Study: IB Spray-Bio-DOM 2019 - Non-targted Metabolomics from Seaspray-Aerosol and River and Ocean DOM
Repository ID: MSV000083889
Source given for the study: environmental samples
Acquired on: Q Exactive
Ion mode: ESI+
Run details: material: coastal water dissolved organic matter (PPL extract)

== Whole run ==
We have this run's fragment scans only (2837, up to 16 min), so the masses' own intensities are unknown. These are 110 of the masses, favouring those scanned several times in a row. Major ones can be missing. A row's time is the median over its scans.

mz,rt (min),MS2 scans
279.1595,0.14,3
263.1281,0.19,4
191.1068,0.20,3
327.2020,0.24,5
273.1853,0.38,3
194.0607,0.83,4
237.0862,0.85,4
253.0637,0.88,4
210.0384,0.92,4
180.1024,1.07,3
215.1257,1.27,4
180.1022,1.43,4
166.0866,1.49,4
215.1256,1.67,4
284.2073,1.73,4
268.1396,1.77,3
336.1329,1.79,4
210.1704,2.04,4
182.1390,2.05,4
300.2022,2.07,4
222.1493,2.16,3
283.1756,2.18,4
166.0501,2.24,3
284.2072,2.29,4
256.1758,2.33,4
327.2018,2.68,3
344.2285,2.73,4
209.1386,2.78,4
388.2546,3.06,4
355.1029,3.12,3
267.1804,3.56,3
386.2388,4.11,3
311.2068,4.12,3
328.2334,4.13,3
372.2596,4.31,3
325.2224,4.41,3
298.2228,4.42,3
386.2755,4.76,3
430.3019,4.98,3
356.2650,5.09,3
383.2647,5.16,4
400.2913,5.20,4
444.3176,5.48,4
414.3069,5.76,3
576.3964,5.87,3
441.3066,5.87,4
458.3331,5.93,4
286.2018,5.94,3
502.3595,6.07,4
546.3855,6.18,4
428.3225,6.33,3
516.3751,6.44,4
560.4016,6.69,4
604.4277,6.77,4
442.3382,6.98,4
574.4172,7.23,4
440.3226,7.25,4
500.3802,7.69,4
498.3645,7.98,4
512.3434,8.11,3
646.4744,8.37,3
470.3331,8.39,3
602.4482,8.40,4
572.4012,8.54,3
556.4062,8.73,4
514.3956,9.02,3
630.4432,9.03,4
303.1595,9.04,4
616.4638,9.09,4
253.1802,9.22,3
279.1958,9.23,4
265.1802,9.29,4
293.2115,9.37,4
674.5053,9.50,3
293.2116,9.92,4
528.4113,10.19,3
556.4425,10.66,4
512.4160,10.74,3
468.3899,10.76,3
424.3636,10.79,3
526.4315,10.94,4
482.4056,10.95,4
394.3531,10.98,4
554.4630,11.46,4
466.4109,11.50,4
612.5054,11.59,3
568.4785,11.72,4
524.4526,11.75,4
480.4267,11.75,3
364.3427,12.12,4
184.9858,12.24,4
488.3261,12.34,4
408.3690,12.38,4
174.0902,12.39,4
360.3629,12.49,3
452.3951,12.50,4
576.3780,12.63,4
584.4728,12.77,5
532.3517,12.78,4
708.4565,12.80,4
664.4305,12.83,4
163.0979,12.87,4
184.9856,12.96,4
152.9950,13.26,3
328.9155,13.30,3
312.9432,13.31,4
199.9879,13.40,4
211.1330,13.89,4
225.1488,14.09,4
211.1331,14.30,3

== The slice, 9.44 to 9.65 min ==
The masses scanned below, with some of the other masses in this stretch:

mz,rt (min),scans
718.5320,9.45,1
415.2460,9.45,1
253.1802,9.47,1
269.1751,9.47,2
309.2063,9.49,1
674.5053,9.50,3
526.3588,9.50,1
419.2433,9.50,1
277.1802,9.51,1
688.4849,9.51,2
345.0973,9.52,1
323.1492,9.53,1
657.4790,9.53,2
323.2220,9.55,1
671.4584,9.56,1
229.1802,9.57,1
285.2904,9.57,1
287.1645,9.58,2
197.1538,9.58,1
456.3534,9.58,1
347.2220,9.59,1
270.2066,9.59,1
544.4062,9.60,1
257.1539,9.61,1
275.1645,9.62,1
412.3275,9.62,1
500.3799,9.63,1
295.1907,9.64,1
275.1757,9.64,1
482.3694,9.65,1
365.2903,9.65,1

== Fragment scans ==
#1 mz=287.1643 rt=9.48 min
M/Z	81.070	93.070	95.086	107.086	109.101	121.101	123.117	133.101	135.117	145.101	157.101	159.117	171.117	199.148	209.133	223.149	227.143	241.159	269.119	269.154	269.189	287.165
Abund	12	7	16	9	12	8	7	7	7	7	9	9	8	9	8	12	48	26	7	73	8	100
Composition C18H23O3+; not identified further. Estimated probability 1.00.
Peaks:
287.165 = precursor
269.154 = C18H21O2+
241.159 = C17H21O+
227.143 = C16H19O+
223.149 = C17H19+
209.133 = C16H17+
199.148 = C15H19+
171.117 = C13H15+
159.117 = C12H15+
157.101 = C12H13+
145.101 = C11H13+
135.117 = C10H15+
123.117 = C9H15+
121.101 = C9H13+
109.101 = C8H13+
107.086 = C8H11+
95.086 = C7H11+
93.070 = C7H9+
81.070 = C6H9+

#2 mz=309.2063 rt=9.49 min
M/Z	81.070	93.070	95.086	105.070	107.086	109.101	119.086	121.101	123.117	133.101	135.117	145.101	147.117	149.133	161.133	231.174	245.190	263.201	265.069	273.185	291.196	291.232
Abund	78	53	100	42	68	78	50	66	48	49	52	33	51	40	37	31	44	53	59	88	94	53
Composition C18H29O4+; not identified further. Estimated probability 1.00.
Peaks:
291.196 = C18H27O3+
273.185 = C18H25O2+
263.201 = C17H27O2+
245.190 = C17H25O+
231.174 = C16H23O+
161.133 = C12H17+
149.133 = C11H17+
147.117 = C11H15+
145.101 = C11H13+
135.117 = C10H15+
123.117 = C9H15+
121.101 = C9H13+
119.086 = C9H11+
109.101 = C8H13+
107.086 = C8H11+
105.070 = C8H9+
95.086 = C7H11+
93.070 = C7H9+
81.070 = C6H9+

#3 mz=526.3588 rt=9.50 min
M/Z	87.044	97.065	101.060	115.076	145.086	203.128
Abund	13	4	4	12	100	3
Likely formula C25H48O10 ([M+NH4]+, ion C25H52NO10+). Estimated probability 0.76.
Peaks:
145.086 = C7H13O3+
115.076 = C6H11O2+
87.044 = C4H7O2+

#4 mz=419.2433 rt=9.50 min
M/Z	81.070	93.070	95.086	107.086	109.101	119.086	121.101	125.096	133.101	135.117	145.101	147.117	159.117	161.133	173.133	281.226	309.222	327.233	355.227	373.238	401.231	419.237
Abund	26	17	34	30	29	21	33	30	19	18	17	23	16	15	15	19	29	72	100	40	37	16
Composition C24H35O6+; not identified further. Estimated probability 1.00.
Peaks:
373.238 = C23H33O4+
355.227 = C23H31O3+
327.233 = C22H31O2+
309.222 = C22H29O+
281.226 = C21H29+
173.133 = C13H17+
161.133 = C12H17+
159.117 = C12H15+
147.117 = C11H15+
145.101 = C11H13+
135.117 = C10H15+
125.096 = C8H13O+
121.101 = C9H13+
119.086 = C9H11+
109.101 = C8H13+
107.086 = C8H11+
95.086 = C7H11+
93.070 = C7H9+
81.070 = C6H9+

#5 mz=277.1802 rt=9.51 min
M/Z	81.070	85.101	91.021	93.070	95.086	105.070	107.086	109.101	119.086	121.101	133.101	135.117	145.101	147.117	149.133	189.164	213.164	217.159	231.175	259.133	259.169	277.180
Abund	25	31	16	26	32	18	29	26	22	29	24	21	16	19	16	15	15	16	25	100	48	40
Composition C17H25O3+; not identified further. Estimated probability 0.99.
Peaks:
277.180 = precursor
259.169 = C17H23O2+
231.175 = C16H23O+
217.159 = C15H21O+
213.164 = C16H21+
189.164 = C14H21+
149.133 = C11H17+
147.117 = C11H15+
145.101 = C11H13+
135.117 = C10H15+
121.101 = C9H13+
119.086 = C9H11+
109.101 = C8H13+
107.086 = C8H11+
105.070 = C8H9+
95.086 = C7H11+
93.070 = C7H9+
85.101 = C6H13+
81.070 = C6H9+

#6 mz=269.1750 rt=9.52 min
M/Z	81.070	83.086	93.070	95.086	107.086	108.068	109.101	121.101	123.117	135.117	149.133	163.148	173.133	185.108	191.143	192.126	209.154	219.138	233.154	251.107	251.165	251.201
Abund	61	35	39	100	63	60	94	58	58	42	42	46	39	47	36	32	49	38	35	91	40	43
Losses from the precursor: H2O to 251.165, 2 H2O to 233.154, C2H4O2 to 209.154, C6H10O4 to 123.117. By mass alone: 163.148 C12H19+, 149.133 C11H17+, 135.117 C10H15+, 123.117 C9H15+, 121.101 C9H13+, 109.101 C8H13+, 107.086 C8H11+, 95.086 C7H11+, 93.070 C7H9+, 83.086 C6H11+, 81.070 C6H9+.

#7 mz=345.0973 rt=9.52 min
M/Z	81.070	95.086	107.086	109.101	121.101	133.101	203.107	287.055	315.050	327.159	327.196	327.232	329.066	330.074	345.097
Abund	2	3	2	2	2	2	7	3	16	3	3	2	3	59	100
Tentatively Pachypodol, COc1cc(O)c2c(=O)c(OC)c(-c3ccc(O)c(OC)c3)oc2c1 or a related isomer (C18H16O7, [M+H]+). Estimated probability 0.51. Class: Flavonoids.
Possible structures for C18H16O7 [M+H]+ (probability):
Pachypodol, COc1cc(O)c2c(=O)c(OC)c(-c3ccc(O)c(OC)c3)oc2c1 0.10
Ayanin, COc1cc(O)c2c(=O)c(OC)c(-c3ccc(OC)c(O)c3)oc2c1 0.06
something else 0.84
Peaks:
345.097 = precursor
330.074 = C17H14O7+•
329.066 = C17H13O7+
315.050 = C16H11O7+
287.055 = C15H11O6+
95.086 = C7H11+

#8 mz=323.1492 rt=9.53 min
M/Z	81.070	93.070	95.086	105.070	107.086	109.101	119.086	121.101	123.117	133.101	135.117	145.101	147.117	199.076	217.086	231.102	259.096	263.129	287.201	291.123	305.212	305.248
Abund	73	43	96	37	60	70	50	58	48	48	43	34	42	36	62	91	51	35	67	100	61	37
Likely formula C17H22O6 ([M+H]+, ion C17H23O6+). Estimated probability 0.89.
Peaks:
291.123 = C16H19O5+
263.129 = C15H19O4+
259.096 = C15H15O4+
231.102 = C14H15O3+
217.086 = C13H13O3+
147.117 = C11H15+
145.101 = C11H13+
135.117 = C10H15+
123.117 = C9H15+
121.101 = C9H13+
119.086 = C9H11+
109.101 = C8H13+
107.086 = C8H11+
105.070 = C8H9+
95.086 = C7H11+
93.070 = C7H9+
81.070 = C6H9+

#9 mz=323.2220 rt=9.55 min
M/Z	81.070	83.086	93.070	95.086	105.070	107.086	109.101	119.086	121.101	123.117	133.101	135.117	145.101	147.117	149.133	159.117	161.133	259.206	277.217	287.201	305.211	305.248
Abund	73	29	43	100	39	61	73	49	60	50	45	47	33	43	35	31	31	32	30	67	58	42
Composition C19H31O4+; not identified further. Estimated probability 0.99.
Peaks:
305.211 = C19H29O3+
287.201 = C19H27O2+
277.217 = C18H29O2+
259.206 = C18H27O+
161.133 = C12H17+
159.117 = C12H15+
149.133 = C11H17+
147.117 = C11H15+
145.101 = C11H13+
135.117 = C10H15+
123.117 = C9H15+
121.101 = C9H13+
119.086 = C9H11+
109.101 = C8H13+
107.086 = C8H11+
105.070 = C8H9+
95.086 = C7H11+
93.070 = C7H9+
83.086 = C6H11+
81.070 = C6H9+

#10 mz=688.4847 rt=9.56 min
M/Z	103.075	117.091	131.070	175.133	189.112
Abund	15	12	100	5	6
Likely formula C33H66O13 ([M+NH4]+, ion C33H70NO13+). Estimated probability 0.98.
Possible structures for C33H66O13 [M+NH4]+ (probability):
CC(O)COC(C)COC(C)COC(C)COC(C)COC(C)COC(C)COC(C)COC(C)COC(C)COC(C)C(=O)O (in silico) 0.12
CC(O)COC(C)COC(C)COC(C)COC(C)COC(C)COC(C)COC(C)COC(C)COC(C)COCCC(=O)O 0.06
something else 0.82
Peaks:
189.112 = C9H17O4+
175.133 = C9H19O3+
131.070 = C6H11O3+
117.091 = C6H13O2+
103.075 = C5H11O2+

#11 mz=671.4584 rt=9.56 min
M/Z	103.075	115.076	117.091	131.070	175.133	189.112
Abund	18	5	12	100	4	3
Ion formula probably C33H67O13+. This ion alone may not settle the call. Estimated probability 0.77.
Peaks:
131.070 = C6H11O3+
117.091 = C6H13O2+
115.076 = C6H11O2+
103.075 = C5H11O2+

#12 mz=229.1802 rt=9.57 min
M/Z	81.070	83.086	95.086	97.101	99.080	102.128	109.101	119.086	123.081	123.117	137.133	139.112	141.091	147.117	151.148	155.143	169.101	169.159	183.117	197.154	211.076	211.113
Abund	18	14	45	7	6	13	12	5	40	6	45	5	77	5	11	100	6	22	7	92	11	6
Likely formula C13H24O3 ([M+H]+, ion C13H25O3+). Estimated probability 0.98.
Peaks:
197.154 = C12H21O2+
169.159 = C11H21O+
155.143 = C10H19O+
151.148 = C11H19+
147.117 = C11H15+
141.091 = C8H13O2+
139.112 = C9H15O+
137.133 = C10H17+
123.117 = C9H15+
123.081 = C8H11O+
119.086 = C9H11+
109.101 = C8H13+
99.080 = C6H11O+
97.101 = C7H13+
95.086 = C7H11+
83.086 = C6H11+
81.070 = C6H9+

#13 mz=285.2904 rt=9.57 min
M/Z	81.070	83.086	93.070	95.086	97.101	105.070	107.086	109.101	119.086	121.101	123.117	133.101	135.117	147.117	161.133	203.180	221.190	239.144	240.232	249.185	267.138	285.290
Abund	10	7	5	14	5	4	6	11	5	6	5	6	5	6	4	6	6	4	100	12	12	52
Likely N-[3-(Dimethylamino)propyl]dodecanamide, CCCCCCCCCCCC(=O)NCCCN(C)C or a close isomer (C17H36N2O, [M+H]+). Estimated probability 0.71.
Peaks:
285.290 = precursor
240.232 = C15H30NO+
147.117 = C11H15+
135.117 = C10H15+
123.117 = C9H15+
121.101 = C9H13+
119.086 = C9H11+
109.101 = C8H13+
107.086 = C8H11+
97.101 = C7H13+
95.086 = C7H11+
93.070 = C7H9+
83.086 = C6H11+
81.070 = C6H9+

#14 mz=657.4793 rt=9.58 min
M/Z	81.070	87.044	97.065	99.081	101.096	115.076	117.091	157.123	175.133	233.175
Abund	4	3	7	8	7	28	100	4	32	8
[M+H]+ of C33H68O12, probably PPG (11), CC(O)COC(C)COC(C)COC(C)COC(C)COC(C)COC(C)COC(C)COC(C)COC(C)COC(C)CO. Estimated probability 0.89. Class: Organooxygen compounds.
Possible structures for C33H68O12 [M+H]+ (probability):
PPG (11), CC(O)COC(C)COC(C)COC(C)COC(C)COC(C)COC(C)COC(C)COC(C)COC(C)COC(C)CO 0.89
something else 0.11
Peaks:
233.175 = C12H25O4+
175.133 = C9H19O3+
117.091 = C6H13O2+
115.076 = C6H11O2+
101.096 = C6H13O+
99.081 = C6H11O+
97.065 = C6H9O+

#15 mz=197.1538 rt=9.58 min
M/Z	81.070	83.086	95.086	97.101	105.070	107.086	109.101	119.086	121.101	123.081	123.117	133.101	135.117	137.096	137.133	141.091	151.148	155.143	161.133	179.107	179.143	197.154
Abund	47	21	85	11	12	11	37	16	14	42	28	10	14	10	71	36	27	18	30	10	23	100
Composition C12H21O2+; not identified further. Estimated probability 1.00.
Peaks:
197.154 = precursor
179.143 = C12H19O+
161.133 = C12H17+
155.143 = C10H19O+
151.148 = C11H19+
141.091 = C8H13O2+
137.133 = C10H17+
137.096 = C9H13O+
135.117 = C10H15+
123.117 = C9H15+
123.081 = C8H11O+
121.101 = C9H13+
119.086 = C9H11+
109.101 = C8H13+
107.086 = C8H11+
105.070 = C8H9+
97.101 = C7H13+
95.086 = C7H11+
83.086 = C6H11+
81.070 = C6H9+

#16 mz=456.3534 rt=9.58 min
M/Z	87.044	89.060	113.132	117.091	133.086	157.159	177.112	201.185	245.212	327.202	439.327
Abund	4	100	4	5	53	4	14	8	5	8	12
Tentatively CCCCCCCCOCCOCCOCCOCCOCCOCCOCCO (C22H46O8, [M+NH4]+). Estimated probability 0.50.
Possible structures for C22H46O8 [M+NH4]+ (probability):
CCCCCCCCOCCOCCOCCOCCOCCOCCOCCO 0.50
CCCCC(CC)COCCOCCOCCOCCOCCOCCOCCO 0.07
something else 0.43
Peaks:
439.327 = C22H47O8+
327.202 = C14H31O8+
245.212 = C14H29O3+
201.185 = C12H25O2+
177.112 = C8H17O4+
157.159 = C10H21O+
117.091 = C6H13O2+
89.060 = C4H9O2+

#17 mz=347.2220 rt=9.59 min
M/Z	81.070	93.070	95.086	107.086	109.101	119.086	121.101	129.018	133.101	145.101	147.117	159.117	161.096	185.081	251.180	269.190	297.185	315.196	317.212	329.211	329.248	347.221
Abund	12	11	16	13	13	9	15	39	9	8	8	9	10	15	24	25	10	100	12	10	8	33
Likely formula C21H30O4 ([M+H]+, ion C21H31O4+). Estimated probability 0.93.
Peaks:
347.221 = precursor
329.211 = C21H29O3+
317.212 = C20H29O3+
315.196 = C20H27O3+
297.185 = C20H25O2+
269.190 = C19H25O+
251.180 = C19H23+
185.081 = C9H13O4+
161.096 = C11H13O+
159.117 = C12H15+
147.117 = C11H15+
145.101 = C11H13+
129.018 = C5H5O4+
121.101 = C9H13+
119.086 = C9H11+
109.101 = C8H13+
107.086 = C8H11+
95.086 = C7H11+
93.070 = C7H9+
81.070 = C6H9+

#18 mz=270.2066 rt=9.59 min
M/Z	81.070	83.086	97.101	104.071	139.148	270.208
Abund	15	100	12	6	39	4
Composition C15H28NO3+; not identified further. Estimated probability 1.00. Class: Carboxylic acids and derivatives.
Peaks:
270.208 = precursor
139.148 = C10H19+
104.071 = C4H10NO2+
97.101 = C7H13+
83.086 = C6H11+
81.070 = C6H9+

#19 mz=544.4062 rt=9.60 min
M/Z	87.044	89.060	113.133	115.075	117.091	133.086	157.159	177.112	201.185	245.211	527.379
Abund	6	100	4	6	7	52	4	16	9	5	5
Tentatively CCCCCCCCOCCOCCOCCOCCOCCOCCOCCOCCOCCO (C26H54O10, [M+NH4]+). Estimated probability 0.65. Class: Organooxygen compounds.
Possible structures for C26H54O10 [M+NH4]+ (probability):
CCCCCCCCOCCOCCOCCOCCOCCOCCOCCOCCOCCO 0.65
CCCCC(CC)COCCOCCOCCOCCOCCOCCOCCOCCOCCO 0.04
something else 0.31
Peaks:
527.379 = C26H55O10+
245.211 = C14H29O3+
201.185 = C12H25O2+
177.112 = C8H17O4+
157.159 = C10H21O+
117.091 = C6H13O2+
115.075 = C6H11O2+
89.060 = C4H9O2+
87.044 = C4H7O2+

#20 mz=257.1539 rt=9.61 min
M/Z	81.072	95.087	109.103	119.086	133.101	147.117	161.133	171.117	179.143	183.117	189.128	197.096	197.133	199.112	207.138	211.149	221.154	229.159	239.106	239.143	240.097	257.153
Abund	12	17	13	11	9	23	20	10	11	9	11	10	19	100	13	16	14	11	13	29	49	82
Composition C17H21O2+; not identified further. Estimated probability 0.99.
Peaks:
257.153 = precursor
239.143 = C17H19O+
229.159 = C16H21O+
211.149 = C16H19+
207.138 = C13H19O2+
199.112 = C14H15O+
197.133 = C15H17+
197.096 = C14H13O+
189.128 = C13H17O+
183.117 = C14H15+
171.117 = C13H15+
161.133 = C12H17+
147.117 = C11H15+
119.086 = C9H11+

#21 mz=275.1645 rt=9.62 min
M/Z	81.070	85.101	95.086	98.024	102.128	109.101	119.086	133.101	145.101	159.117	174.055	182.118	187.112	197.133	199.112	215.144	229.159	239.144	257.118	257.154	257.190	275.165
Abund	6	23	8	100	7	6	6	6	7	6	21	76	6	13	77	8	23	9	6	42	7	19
Ion formula probably C17H23O3+.

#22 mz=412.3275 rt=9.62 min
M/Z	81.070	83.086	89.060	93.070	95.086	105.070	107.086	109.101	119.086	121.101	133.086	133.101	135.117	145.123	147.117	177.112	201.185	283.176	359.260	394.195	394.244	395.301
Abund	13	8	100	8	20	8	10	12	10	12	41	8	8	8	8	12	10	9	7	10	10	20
Likely formula C20H42O7 ([M+NH4]+, ion C20H46NO7+). Estimated probability 0.95. Class: Organooxygen compounds.
Possible structures for C20H42O7 [M+NH4]+ (probability):
CCCCCCCCOCCOCCOCCOCCOCCOCCO 0.43
something else 0.57
Peaks:
395.301 = C20H43O7+
283.176 = C12H27O7+
201.185 = C12H25O2+
177.112 = C8H17O4+
147.117 = C11H15+
145.123 = C8H17O2+
135.117 = C10H15+
121.101 = C9H13+
119.086 = C9H11+
109.101 = C8H13+
107.086 = C8H11+
105.070 = C8H9+
95.086 = C7H11+
93.070 = C7H9+
89.060 = C4H9O2+
83.086 = C6H11+
81.070 = C6H9+

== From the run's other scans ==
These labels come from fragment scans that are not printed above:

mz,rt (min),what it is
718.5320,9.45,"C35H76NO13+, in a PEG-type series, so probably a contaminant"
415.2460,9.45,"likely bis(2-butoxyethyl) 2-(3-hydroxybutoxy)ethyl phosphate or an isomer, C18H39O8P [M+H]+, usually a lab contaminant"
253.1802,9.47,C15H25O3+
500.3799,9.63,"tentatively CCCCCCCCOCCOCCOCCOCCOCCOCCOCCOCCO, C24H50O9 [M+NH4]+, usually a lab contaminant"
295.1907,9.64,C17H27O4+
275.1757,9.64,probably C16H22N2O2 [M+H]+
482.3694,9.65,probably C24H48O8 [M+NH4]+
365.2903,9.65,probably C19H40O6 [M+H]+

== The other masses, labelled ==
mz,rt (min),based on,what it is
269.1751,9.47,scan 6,unlabelled
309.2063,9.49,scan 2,C18H29O4+
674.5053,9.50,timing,"probably [M+NH4]+ of the molecule that gives 657.4790 (likely PPG (11)), usually a lab contaminant"
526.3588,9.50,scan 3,probably C25H48O10 [M+NH4]+
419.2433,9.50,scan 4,C24H35O6+
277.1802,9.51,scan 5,C17H25O3+
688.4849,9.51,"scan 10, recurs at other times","probably C33H66O13 [M+NH4]+ (perhaps background, or a peak's tail)"
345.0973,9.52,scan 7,"tentatively Pachypodol or an isomer, C18H16O7 [M+H]+"
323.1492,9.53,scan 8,probably C17H22O6 [M+H]+
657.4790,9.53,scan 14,"likely PPG (11), C33H68O12 [M+H]+, usually a lab contaminant"
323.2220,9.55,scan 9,C19H31O4+
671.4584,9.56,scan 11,tentatively C33H67O13+
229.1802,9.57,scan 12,probably C13H24O3 [M+H]+
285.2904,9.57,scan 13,"likely N-[3-(Dimethylamino)propyl]dodecanamide or an isomer, C17H36N2O [M+H]+, usually a lab contaminant"
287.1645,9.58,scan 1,C18H23O3+
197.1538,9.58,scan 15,C12H21O2+
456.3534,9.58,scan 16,"tentatively CCCCCCCCOCCOCCOCCOCCOCCOCCOCCO, C22H46O8 [M+NH4]+, usually a lab contaminant"
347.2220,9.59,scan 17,probably C21H30O4 [M+H]+
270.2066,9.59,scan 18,C15H28NO3+
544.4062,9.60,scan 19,"tentatively CCCCCCCCOCCOCCOCCOCCOCCOCCOCCOCCOCCO, C26H54O10 [M+NH4]+, usually a lab contaminant"
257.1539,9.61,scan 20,C17H21O2+
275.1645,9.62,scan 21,tentatively C17H23O3+
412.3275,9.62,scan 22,probably C20H42O7 [M+NH4]+

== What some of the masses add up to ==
- At 9.53 min, 2 masses probably come from one molecule, likely PPG (11) (C33H68O12), usually a lab contaminant: 657.4790 [M+H]+ and 674.5053 [M+NH4]+.